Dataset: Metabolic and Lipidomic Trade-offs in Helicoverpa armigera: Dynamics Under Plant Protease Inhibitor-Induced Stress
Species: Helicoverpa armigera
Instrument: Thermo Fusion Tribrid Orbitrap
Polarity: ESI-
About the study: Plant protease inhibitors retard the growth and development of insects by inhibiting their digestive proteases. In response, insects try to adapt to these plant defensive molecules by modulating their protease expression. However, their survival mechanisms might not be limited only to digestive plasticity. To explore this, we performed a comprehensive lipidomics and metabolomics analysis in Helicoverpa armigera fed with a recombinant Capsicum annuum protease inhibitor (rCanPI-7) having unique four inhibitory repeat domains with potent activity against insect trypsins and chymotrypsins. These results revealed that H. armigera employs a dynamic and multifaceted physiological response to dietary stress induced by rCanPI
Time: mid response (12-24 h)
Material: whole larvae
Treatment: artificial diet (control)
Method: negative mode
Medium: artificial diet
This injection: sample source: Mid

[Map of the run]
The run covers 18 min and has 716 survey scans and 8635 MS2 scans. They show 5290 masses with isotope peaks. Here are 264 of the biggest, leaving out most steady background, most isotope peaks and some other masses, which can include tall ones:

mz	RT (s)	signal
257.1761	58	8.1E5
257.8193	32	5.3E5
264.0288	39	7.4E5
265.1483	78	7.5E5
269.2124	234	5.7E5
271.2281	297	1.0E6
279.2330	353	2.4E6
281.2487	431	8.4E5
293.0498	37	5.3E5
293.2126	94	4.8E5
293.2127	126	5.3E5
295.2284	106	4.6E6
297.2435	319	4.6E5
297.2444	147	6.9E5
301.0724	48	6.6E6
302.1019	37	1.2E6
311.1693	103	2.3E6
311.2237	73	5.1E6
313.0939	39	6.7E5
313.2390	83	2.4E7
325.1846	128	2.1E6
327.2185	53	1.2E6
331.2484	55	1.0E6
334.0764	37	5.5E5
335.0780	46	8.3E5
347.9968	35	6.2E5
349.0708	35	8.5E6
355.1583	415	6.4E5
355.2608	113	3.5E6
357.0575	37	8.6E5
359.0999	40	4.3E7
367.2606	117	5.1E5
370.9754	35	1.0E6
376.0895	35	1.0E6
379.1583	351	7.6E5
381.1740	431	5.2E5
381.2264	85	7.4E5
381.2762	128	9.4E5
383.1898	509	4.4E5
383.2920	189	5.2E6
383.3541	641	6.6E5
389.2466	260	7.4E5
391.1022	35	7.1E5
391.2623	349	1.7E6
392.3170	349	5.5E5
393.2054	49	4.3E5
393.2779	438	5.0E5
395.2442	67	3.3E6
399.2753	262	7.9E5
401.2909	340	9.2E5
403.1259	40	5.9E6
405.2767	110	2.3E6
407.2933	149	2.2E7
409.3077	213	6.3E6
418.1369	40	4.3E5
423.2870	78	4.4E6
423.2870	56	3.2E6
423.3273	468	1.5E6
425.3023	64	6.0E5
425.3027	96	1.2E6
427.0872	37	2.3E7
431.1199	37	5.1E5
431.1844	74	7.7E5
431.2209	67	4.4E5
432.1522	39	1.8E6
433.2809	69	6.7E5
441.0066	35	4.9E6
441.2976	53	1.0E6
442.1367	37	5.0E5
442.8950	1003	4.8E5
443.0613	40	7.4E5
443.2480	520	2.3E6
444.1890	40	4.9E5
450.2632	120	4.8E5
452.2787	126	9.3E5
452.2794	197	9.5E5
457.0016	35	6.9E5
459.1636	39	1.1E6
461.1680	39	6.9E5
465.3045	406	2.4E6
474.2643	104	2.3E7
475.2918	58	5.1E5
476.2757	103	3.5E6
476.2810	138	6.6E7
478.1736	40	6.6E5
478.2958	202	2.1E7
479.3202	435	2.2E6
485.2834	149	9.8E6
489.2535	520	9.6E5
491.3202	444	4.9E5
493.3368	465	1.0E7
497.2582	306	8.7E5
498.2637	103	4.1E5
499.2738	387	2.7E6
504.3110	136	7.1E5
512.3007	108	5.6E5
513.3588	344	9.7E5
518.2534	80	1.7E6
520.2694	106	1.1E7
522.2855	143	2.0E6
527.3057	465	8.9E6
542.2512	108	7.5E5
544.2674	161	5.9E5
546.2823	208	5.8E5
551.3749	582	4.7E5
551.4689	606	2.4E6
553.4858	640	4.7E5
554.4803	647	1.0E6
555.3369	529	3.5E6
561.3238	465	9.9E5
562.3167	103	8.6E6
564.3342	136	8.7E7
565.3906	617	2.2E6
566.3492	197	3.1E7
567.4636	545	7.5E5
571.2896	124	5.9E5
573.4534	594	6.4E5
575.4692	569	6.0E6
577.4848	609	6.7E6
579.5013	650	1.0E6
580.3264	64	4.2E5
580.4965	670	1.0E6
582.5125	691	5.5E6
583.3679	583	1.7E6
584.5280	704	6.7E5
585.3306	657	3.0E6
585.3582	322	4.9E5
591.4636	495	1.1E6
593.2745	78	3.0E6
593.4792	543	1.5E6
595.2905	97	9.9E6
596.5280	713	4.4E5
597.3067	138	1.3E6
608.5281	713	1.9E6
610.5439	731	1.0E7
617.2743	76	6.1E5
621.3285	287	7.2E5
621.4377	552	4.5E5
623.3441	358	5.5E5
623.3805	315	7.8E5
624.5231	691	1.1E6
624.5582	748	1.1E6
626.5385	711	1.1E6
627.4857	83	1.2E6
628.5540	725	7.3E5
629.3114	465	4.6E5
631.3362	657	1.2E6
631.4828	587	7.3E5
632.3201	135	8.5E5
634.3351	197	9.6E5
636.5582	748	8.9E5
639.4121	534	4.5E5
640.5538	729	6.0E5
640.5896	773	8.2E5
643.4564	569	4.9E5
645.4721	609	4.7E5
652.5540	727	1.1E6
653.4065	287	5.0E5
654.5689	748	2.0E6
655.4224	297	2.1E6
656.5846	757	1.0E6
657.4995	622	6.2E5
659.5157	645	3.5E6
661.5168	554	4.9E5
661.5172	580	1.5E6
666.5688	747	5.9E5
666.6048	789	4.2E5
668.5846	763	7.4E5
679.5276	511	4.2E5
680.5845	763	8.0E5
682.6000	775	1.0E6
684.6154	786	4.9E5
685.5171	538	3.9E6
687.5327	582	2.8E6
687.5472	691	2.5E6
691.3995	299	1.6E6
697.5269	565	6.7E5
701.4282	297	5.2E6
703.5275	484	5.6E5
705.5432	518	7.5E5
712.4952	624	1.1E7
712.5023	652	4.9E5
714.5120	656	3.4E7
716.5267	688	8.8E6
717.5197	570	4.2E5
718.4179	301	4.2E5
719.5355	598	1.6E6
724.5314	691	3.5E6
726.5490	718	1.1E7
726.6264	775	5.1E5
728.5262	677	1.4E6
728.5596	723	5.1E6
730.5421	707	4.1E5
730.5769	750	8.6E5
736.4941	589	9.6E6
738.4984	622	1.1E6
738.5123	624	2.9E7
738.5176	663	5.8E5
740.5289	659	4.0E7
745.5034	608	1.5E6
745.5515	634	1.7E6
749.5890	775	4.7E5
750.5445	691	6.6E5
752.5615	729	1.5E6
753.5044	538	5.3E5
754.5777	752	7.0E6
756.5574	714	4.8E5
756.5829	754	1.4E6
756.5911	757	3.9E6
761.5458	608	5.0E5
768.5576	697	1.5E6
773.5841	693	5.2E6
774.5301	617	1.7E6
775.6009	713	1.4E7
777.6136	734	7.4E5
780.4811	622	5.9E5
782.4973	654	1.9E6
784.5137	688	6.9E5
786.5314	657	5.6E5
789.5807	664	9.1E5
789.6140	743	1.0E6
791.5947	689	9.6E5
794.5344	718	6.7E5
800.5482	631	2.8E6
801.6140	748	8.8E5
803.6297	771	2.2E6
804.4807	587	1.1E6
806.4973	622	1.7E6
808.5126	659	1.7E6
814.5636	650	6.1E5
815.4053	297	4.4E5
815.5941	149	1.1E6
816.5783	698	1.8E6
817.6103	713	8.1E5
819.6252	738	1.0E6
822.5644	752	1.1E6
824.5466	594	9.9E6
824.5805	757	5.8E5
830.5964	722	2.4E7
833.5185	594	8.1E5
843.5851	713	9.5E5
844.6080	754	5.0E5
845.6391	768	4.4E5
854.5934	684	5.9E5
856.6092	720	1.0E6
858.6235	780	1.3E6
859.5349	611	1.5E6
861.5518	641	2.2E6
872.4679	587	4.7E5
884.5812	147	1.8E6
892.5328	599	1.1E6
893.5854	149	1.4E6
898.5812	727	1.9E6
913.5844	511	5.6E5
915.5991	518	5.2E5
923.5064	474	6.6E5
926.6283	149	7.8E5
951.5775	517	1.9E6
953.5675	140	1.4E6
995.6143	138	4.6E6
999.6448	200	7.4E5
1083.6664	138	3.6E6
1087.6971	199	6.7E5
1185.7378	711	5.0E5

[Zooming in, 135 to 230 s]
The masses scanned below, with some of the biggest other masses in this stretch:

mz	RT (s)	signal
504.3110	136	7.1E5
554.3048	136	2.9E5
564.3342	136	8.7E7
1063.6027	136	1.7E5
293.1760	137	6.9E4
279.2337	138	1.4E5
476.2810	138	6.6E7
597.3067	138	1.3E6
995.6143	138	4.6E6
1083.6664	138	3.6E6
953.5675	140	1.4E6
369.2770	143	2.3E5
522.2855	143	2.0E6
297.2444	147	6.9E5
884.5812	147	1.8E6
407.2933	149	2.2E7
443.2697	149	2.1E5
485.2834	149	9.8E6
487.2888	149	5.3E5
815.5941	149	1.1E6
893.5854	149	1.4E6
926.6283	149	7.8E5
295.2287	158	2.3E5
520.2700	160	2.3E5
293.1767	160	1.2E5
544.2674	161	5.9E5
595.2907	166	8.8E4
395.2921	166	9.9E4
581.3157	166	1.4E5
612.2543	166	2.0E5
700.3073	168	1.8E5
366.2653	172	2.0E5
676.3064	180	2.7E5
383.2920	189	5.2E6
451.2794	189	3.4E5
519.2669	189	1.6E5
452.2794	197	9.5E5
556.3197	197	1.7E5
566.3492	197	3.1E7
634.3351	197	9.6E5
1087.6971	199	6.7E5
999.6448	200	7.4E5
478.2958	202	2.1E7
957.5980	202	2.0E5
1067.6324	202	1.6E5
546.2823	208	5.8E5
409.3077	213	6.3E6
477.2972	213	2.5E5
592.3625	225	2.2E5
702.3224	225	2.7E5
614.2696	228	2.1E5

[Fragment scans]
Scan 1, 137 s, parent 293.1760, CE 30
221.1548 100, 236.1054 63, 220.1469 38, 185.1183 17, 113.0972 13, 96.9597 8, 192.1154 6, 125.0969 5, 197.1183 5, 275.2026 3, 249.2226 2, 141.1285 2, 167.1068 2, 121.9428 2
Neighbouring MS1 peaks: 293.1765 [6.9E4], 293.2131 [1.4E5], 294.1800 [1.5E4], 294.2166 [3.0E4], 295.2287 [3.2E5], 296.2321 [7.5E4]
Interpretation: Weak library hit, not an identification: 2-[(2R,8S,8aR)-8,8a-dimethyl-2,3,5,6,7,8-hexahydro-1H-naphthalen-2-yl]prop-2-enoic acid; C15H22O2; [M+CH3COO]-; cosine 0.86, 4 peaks. Tentative formulas, best first: C17H25O4- 0.92. If C17H25O4-: fragment formulas: 221.1548 C14H21O2-, 197.1183 C11H17O3-, 185.1183 C10H17O3-, 125.0969 C8H13O-, 113.0972 C7H13O-. The spectrum may be mixed.

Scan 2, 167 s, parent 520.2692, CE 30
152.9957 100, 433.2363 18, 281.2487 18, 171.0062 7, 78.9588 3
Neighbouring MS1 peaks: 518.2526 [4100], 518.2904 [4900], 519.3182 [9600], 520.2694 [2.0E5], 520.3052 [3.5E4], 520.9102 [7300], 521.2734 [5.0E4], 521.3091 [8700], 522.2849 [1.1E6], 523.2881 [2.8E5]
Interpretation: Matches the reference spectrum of LPS 18:2: C24H44NO9P, ion [M-H]-.
Peak assignments: 433.2363 C21H38O7P- (loss of C3H5NO2) | 171.0062 C3H8O6P- | 152.9957 C3H6O5P- | 78.9588 O3P-

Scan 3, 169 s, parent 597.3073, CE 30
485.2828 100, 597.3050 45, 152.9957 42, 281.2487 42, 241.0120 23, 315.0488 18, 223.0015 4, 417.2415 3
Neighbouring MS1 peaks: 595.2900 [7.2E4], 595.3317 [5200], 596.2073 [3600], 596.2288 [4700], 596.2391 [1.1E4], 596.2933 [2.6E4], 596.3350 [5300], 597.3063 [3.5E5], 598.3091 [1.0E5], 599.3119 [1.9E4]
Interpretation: lysophosphatidylinositol; LPI 18:1; C27H51O12P; [M-H]-.
Peak assignments: 597.3050 C27H50O12P- precursor | 315.0488 C9H16O10P- | 281.2487 C18H33O2- | 241.0120 C6H10O8P- | 223.0015 C6H8O7P- | 152.9957 C3H6O5P-

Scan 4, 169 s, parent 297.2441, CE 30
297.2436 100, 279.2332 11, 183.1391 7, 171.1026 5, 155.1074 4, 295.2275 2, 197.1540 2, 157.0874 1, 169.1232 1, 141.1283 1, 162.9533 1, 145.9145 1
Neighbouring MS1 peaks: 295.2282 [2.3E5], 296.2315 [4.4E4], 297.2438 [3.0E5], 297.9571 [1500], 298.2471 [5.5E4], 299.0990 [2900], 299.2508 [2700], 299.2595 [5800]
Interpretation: Composition C18H33O3-; not identified further.
Peak assignments: 297.2436 C18H33O3- precursor | 279.2332 C18H31O2- (loss of H2O) | 197.1540 C12H21O2- (loss of C6H12O) | 183.1391 C11H19O2- (loss of C7H14O) | 171.1026 C9H15O3- (loss of C9H18) | 169.1232 C10H17O2- (loss of C8H16O) | 157.0874 C8H13O3- (loss of C10H20) | 155.1074 C9H15O2- (loss of C9H18O) | 141.1283 C9H17O- (loss of C9H16O2)

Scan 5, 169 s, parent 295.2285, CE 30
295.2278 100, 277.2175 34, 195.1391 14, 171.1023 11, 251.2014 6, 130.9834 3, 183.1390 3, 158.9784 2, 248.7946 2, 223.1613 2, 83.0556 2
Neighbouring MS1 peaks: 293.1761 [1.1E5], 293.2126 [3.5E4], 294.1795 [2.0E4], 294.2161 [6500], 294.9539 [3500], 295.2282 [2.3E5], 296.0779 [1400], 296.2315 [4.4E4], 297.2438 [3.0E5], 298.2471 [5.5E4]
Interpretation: Composition C18H31O3-; not identified further.
Peak assignments: 295.2278 C18H31O3- precursor | 277.2175 C18H29O2- (loss of H2O) | 251.2014 C16H27O2- (loss of C2H4O) | 195.1391 C12H19O2- (loss of C6H12O) | 183.1390 C11H19O2- (loss of C7H12O) | 171.1023 C9H15O3- (loss of C9H16)

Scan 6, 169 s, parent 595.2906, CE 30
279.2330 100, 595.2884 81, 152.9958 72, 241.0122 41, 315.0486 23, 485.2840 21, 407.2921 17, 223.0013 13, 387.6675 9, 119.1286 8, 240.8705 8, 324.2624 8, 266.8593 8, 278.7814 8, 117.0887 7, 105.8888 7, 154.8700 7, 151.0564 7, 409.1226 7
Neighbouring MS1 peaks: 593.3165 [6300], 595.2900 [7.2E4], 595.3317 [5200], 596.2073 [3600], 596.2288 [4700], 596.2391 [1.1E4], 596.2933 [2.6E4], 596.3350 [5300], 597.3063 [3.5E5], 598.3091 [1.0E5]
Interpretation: Level 3: LPI 18:2 | C27H49O12P | [M-H]-.
Peak assignments: 595.2884 C27H48O12P- precursor | 407.2921 C21H44O5P- (loss of C6H4O7) | 315.0486 C9H16O10P- | 279.2330 C18H31O2- | 241.0122 C6H10O8P- | 223.0013 C6H8O7P- | 152.9958 C3H6O5P- | 151.0564 C12H7-

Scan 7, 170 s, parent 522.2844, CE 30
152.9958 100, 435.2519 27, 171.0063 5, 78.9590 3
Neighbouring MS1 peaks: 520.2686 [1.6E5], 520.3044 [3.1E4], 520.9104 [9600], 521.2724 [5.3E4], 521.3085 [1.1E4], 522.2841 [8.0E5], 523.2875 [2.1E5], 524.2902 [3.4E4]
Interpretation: Composition C24H45NO9P-; not identified further.
Peak assignments: 435.2519 C21H40O7P- (loss of C3H5NO2) | 171.0063 C3H8O6P- | 152.9958 C3H6O5P-

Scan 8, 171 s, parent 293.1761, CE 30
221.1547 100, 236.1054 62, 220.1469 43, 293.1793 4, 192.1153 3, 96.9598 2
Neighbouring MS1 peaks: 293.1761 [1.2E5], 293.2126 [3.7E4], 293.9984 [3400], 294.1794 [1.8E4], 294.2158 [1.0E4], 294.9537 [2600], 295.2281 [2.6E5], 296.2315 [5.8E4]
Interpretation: Precursor ion composition C17H25O4-; no structure assigned.
Peak assignments: 293.1793 C17H25O4- precursor | 236.1054 C13H16O4-• | 221.1547 C14H21O2- (loss of C3H4O2) | 220.1469 C14H20O2-•

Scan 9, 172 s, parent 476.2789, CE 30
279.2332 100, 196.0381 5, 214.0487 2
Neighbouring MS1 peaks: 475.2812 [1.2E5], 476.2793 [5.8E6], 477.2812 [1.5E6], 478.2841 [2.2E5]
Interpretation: C23H43NO7P-; most likely C23H44NO7P as [M-H]-. No structure assigned.
Peak assignments: 279.2332 C18H31O2- (loss of C5H12NO5P) | 196.0381 C5H11NO5P-

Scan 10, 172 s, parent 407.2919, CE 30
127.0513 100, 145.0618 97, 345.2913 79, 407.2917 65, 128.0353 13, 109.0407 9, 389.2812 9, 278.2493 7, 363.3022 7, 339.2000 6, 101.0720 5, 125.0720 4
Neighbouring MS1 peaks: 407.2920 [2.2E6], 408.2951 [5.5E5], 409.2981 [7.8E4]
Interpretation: Composition C23H39N2O4-; not identified further.
Peak assignments: 407.2917 C23H39N2O4- precursor | 389.2812 C23H37N2O3- (loss of H2O) | 363.3022 C22H39N2O2- (loss of CO2) | 345.2913 C22H37N2O- (loss of CH2O3) | 278.2493 C18H32NO- (loss of C5H7NO3) | 145.0618 C5H9N2O3- | 128.0353 C5H6NO3- | 127.0513 C5H7N2O2- | 125.0720 C6H9N2O- | 109.0407 C5H5N2O- | 101.0720 C4H9N2O-

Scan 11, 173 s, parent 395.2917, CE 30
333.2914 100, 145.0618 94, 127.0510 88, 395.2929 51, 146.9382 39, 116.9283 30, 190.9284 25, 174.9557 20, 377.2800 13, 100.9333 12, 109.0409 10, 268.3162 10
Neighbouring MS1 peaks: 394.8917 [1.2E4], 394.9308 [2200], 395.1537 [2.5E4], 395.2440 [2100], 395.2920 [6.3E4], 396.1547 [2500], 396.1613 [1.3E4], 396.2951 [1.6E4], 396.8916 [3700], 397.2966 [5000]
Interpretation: C22H39N2O4-; most likely C22H40N2O4 as [M-H]-. No structure assigned.
Peak assignments: 395.2929 C22H39N2O4- precursor | 377.2800 C22H37N2O3- (loss of H2O) | 333.2914 C21H37N2O- (loss of CH2O3) | 145.0618 C5H9N2O3- | 127.0510 C5H7N2O2- | 109.0409 C5H5N2O-

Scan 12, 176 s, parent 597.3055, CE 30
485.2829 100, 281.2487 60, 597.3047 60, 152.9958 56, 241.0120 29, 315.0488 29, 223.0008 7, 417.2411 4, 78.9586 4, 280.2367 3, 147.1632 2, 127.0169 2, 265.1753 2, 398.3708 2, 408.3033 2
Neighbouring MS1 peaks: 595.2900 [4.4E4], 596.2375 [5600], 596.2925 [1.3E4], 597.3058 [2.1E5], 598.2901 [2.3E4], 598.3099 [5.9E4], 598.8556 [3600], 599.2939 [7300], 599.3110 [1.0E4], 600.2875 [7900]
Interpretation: [M-H]- of LPI 18:1, C27H51O12P (rule-based lipid annotation). Double-bond position and branching are not determined.
Peak assignments: 597.3047 C27H50O12P- precursor | 417.2411 C21H38O6P- (loss of C6H12O6) | 315.0488 C9H16O10P- | 281.2487 C18H33O2- | 241.0120 C6H10O8P- | 223.0008 C6H8O7P- | 152.9958 C3H6O5P-

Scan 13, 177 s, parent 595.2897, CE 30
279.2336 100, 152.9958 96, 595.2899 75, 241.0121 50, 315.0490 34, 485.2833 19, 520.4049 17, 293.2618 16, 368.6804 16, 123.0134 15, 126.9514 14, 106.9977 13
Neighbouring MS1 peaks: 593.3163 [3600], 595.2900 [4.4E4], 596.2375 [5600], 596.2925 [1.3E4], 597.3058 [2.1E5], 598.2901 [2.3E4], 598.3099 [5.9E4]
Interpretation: Fragments are those of a lysophosphatidylinositol. Mass fits LPI 18:2, C27H49O12P, as [M-H]-.
Peak assignments: 595.2899 C27H48O12P- precursor | 315.0490 C9H16O10P- | 279.2336 C18H31O2- | 241.0121 C6H10O8P- | 152.9958 C3H6O5P- | 106.9977 C2H3O5-

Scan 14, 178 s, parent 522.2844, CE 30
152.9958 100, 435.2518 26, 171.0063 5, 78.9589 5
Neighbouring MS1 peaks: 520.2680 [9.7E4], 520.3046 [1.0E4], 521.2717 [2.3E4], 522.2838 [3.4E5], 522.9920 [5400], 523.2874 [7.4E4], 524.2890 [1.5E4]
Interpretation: Comes out with scan 9, and together they fit one molecule, C23H44NO7P, as [M-H]- there and [M+HCOO]- here. That would make the ion C24H45NO9P-.
Peak assignments: 435.2518 C21H40O7P- (loss of C3H5NO2) | 171.0063 C3H8O6P- | 152.9958 C3H6O5P- | 78.9589 O3P-

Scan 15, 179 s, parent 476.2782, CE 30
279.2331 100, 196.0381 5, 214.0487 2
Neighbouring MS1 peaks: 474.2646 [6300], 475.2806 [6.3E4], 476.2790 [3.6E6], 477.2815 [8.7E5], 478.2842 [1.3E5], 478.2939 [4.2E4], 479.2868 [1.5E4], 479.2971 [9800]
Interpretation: C23H43NO7P-; most likely C23H44NO7P as [M-H]-. No structure assigned.
Peak assignments: 279.2331 C18H31O2- (loss of C5H12NO5P) | 196.0381 C5H11NO5P-

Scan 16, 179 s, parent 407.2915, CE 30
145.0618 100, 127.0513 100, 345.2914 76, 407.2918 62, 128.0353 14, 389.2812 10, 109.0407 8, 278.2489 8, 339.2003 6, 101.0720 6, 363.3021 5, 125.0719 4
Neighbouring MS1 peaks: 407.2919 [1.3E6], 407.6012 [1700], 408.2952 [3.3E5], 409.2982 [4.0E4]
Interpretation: Composition C23H39N2O4-; not identified further.
Peak assignments: 407.2918 C23H39N2O4- precursor | 389.2812 C23H37N2O3- (loss of H2O) | 363.3021 C22H39N2O2- (loss of CO2) | 345.2914 C22H37N2O- (loss of CH2O3) | 278.2489 C18H32NO- (loss of C5H7NO3) | 145.0618 C5H9N2O3- | 128.0353 C5H6NO3- | 127.0513 C5H7N2O2- | 109.0407 C5H5N2O- | 101.0720 C4H9N2O-

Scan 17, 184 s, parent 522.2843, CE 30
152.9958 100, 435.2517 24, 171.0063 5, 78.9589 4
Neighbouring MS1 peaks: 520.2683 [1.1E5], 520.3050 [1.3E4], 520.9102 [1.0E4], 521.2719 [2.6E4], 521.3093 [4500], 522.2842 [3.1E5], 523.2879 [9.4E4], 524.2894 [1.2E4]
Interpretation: This mass peaks at the same time as that of scan 9, and together they fit one molecule, C23H44NO7P, as [M-H]- there and [M+HCOO]- here. So this ion is probably C24H45NO9P-.
Peak assignments: 435.2517 C21H40O7P- (loss of C3H5NO2) | 171.0063 C3H8O6P- | 152.9958 C3H6O5P- | 78.9589 O3P-

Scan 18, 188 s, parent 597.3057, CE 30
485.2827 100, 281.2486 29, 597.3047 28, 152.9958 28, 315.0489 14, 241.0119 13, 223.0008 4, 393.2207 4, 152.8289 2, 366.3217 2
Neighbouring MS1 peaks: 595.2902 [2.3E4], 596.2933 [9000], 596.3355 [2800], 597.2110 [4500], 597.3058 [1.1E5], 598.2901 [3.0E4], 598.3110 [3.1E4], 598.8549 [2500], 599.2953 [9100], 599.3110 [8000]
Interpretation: Level 3: LPI 18:1 | C27H51O12P | [M-H]-.
Peak assignments: 597.3047 C27H50O12P- precursor | 315.0489 C9H16O10P- | 281.2486 C18H33O2- | 241.0119 C6H10O8P- | 223.0008 C6H8O7P- | 152.9958 C3H6O5P-

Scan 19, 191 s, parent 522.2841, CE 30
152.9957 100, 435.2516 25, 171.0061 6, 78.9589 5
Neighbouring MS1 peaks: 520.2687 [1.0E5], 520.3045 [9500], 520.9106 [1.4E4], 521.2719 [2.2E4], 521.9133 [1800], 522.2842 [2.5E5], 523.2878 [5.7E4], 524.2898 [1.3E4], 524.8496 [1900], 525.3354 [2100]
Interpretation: This mass peaks at the same time as that of scan 9, and together they fit one molecule, C23H44NO7P, as [M-H]- there and [M+HCOO]- here. The ion is then C24H45NO9P-.
Peak assignments: 435.2516 C21H40O7P- (loss of C3H5NO2) | 171.0061 C3H8O6P- | 152.9957 C3H6O5P- | 78.9589 O3P-

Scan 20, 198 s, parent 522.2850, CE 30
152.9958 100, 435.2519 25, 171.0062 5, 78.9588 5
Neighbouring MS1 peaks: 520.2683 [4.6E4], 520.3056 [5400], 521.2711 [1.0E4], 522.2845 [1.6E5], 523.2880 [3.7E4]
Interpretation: This mass peaks at the same time as that of scan 9, and together they fit one molecule, C23H44NO7P, as [M-H]- there and [M+HCOO]- here. The ion is then C24H45NO9P-.
Peak assignments: 435.2519 C21H40O7P- (loss of C3H5NO2) | 171.0062 C3H8O6P- | 152.9958 C3H6O5P- | 78.9588 O3P-

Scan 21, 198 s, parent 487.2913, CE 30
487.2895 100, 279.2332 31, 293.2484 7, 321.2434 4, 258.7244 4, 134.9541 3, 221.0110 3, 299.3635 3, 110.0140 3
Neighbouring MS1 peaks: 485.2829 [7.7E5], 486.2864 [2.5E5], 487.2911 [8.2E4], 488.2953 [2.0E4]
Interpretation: Best ion formula, uncertain: C25H43O9-.
Peak assignments: 487.2895 C25H43O9- precursor | 321.2434 C20H33O3- (loss of C5H10O6) | 293.2484 C19H33O2- (loss of C6H10O7) | 279.2332 C18H31O2-

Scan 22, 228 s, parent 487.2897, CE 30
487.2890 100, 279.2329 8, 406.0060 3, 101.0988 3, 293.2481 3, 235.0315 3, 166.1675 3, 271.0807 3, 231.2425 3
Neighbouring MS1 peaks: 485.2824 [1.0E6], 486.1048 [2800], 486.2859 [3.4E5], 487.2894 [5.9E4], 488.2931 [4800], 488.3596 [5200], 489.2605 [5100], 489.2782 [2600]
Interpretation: Best ion formula, uncertain: C25H43O9-. This scan alone may not settle the call.

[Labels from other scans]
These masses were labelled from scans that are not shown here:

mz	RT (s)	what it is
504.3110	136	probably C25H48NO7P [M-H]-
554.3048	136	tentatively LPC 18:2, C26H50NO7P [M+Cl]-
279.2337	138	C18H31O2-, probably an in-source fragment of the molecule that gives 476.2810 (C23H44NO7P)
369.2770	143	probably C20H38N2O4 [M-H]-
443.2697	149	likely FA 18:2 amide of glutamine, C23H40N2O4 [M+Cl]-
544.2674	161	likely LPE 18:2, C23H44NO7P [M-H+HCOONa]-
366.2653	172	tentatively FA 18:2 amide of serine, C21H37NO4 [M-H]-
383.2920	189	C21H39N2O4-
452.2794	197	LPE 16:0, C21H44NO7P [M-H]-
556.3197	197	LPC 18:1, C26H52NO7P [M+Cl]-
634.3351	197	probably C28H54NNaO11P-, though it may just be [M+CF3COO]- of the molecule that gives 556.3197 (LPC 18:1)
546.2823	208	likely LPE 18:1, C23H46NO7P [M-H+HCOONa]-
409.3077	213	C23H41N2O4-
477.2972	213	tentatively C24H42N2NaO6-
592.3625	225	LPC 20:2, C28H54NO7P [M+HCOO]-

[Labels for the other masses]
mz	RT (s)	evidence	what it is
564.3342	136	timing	probably [M+HCOO]- of the molecule that gives 554.3048 (tentatively LPC 18:2)
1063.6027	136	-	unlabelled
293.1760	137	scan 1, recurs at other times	unlabelled (perhaps background, or a peak's tail)
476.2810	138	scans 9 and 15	probably C23H44NO7P [M-H]-
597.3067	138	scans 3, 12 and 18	LPI 18:1, C27H51O12P [M-H]-
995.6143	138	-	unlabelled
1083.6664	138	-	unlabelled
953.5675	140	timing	probably [2M-H]- of the molecule that gives 476.2810 (C23H44NO7P)
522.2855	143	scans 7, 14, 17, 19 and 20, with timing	probably [M+HCOO]- of the molecule that gives 476.2810 (C23H44NO7P)
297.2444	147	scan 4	C18H33O3-
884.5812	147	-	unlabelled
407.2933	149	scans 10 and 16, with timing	probably [M-H]- of the molecule that gives 443.2697 (likely FA 18:2 amide of glutamine)
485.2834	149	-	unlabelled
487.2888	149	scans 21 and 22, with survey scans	probably an isotope peak of 485.2834, and not the ion that its scan alone suggests
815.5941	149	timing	probably [2M-H]- of the molecule that gives 443.2697 (likely FA 18:2 amide of glutamine)
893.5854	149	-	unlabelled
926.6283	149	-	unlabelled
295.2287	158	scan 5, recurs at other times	C18H31O3- (perhaps background, or a peak's tail)
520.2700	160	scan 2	putatively LPS 18:2, C24H44NO9P [M-H]-
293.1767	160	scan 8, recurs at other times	C17H25O4- (perhaps background, or a peak's tail)
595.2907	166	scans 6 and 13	LPI 18:2, C27H49O12P [M-H]-
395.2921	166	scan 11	probably C22H40N2O4 [M-H]-
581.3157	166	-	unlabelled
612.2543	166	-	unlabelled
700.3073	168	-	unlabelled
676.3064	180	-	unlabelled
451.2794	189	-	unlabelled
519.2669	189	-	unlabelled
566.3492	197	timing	probably [M+HCOO]- of the molecule that gives 556.3197 (LPC 18:1)
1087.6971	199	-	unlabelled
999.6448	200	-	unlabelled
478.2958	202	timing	probably [M-H]- of the molecule that gives 546.2823 (likely LPE 18:1)
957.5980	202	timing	probably [2M-H]- of the molecule that gives 546.2823 (likely LPE 18:1)
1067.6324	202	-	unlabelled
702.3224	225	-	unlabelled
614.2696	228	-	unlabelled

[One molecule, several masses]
- At 136 s, 2 masses probably come from one molecule, tentatively LPC 18:2 (C26H50NO7P): 554.3048 [M+Cl]- and 564.3342 [M+HCOO]-.
- At 138 s, 4 masses probably come from one molecule, C23H44NO7P: 476.2810 [M-H]-, 522.2855 [M+HCOO]-, 953.5675 [2M-H]- and 279.2337 fragment.
- At 149 s, 3 masses probably come from one molecule, likely FA 18:2 amide of glutamine (C23H40N2O4): 443.2697 [M+Cl]-, 407.2933 [M-H]- and 815.5941 [2M-H]-.
- At 197 s, 2 masses probably come from one molecule, LPC 18:1 (C26H52NO7P): 556.3197 [M+Cl]- and 566.3492 [M+HCOO]-.
- At 208 s, 3 masses probably come from one molecule, likely LPE 18:1 (C23H46NO7P): 546.2823 [M-H+HCOONa]-, 478.2958 [M-H]- and 957.5980 [2M-H]-.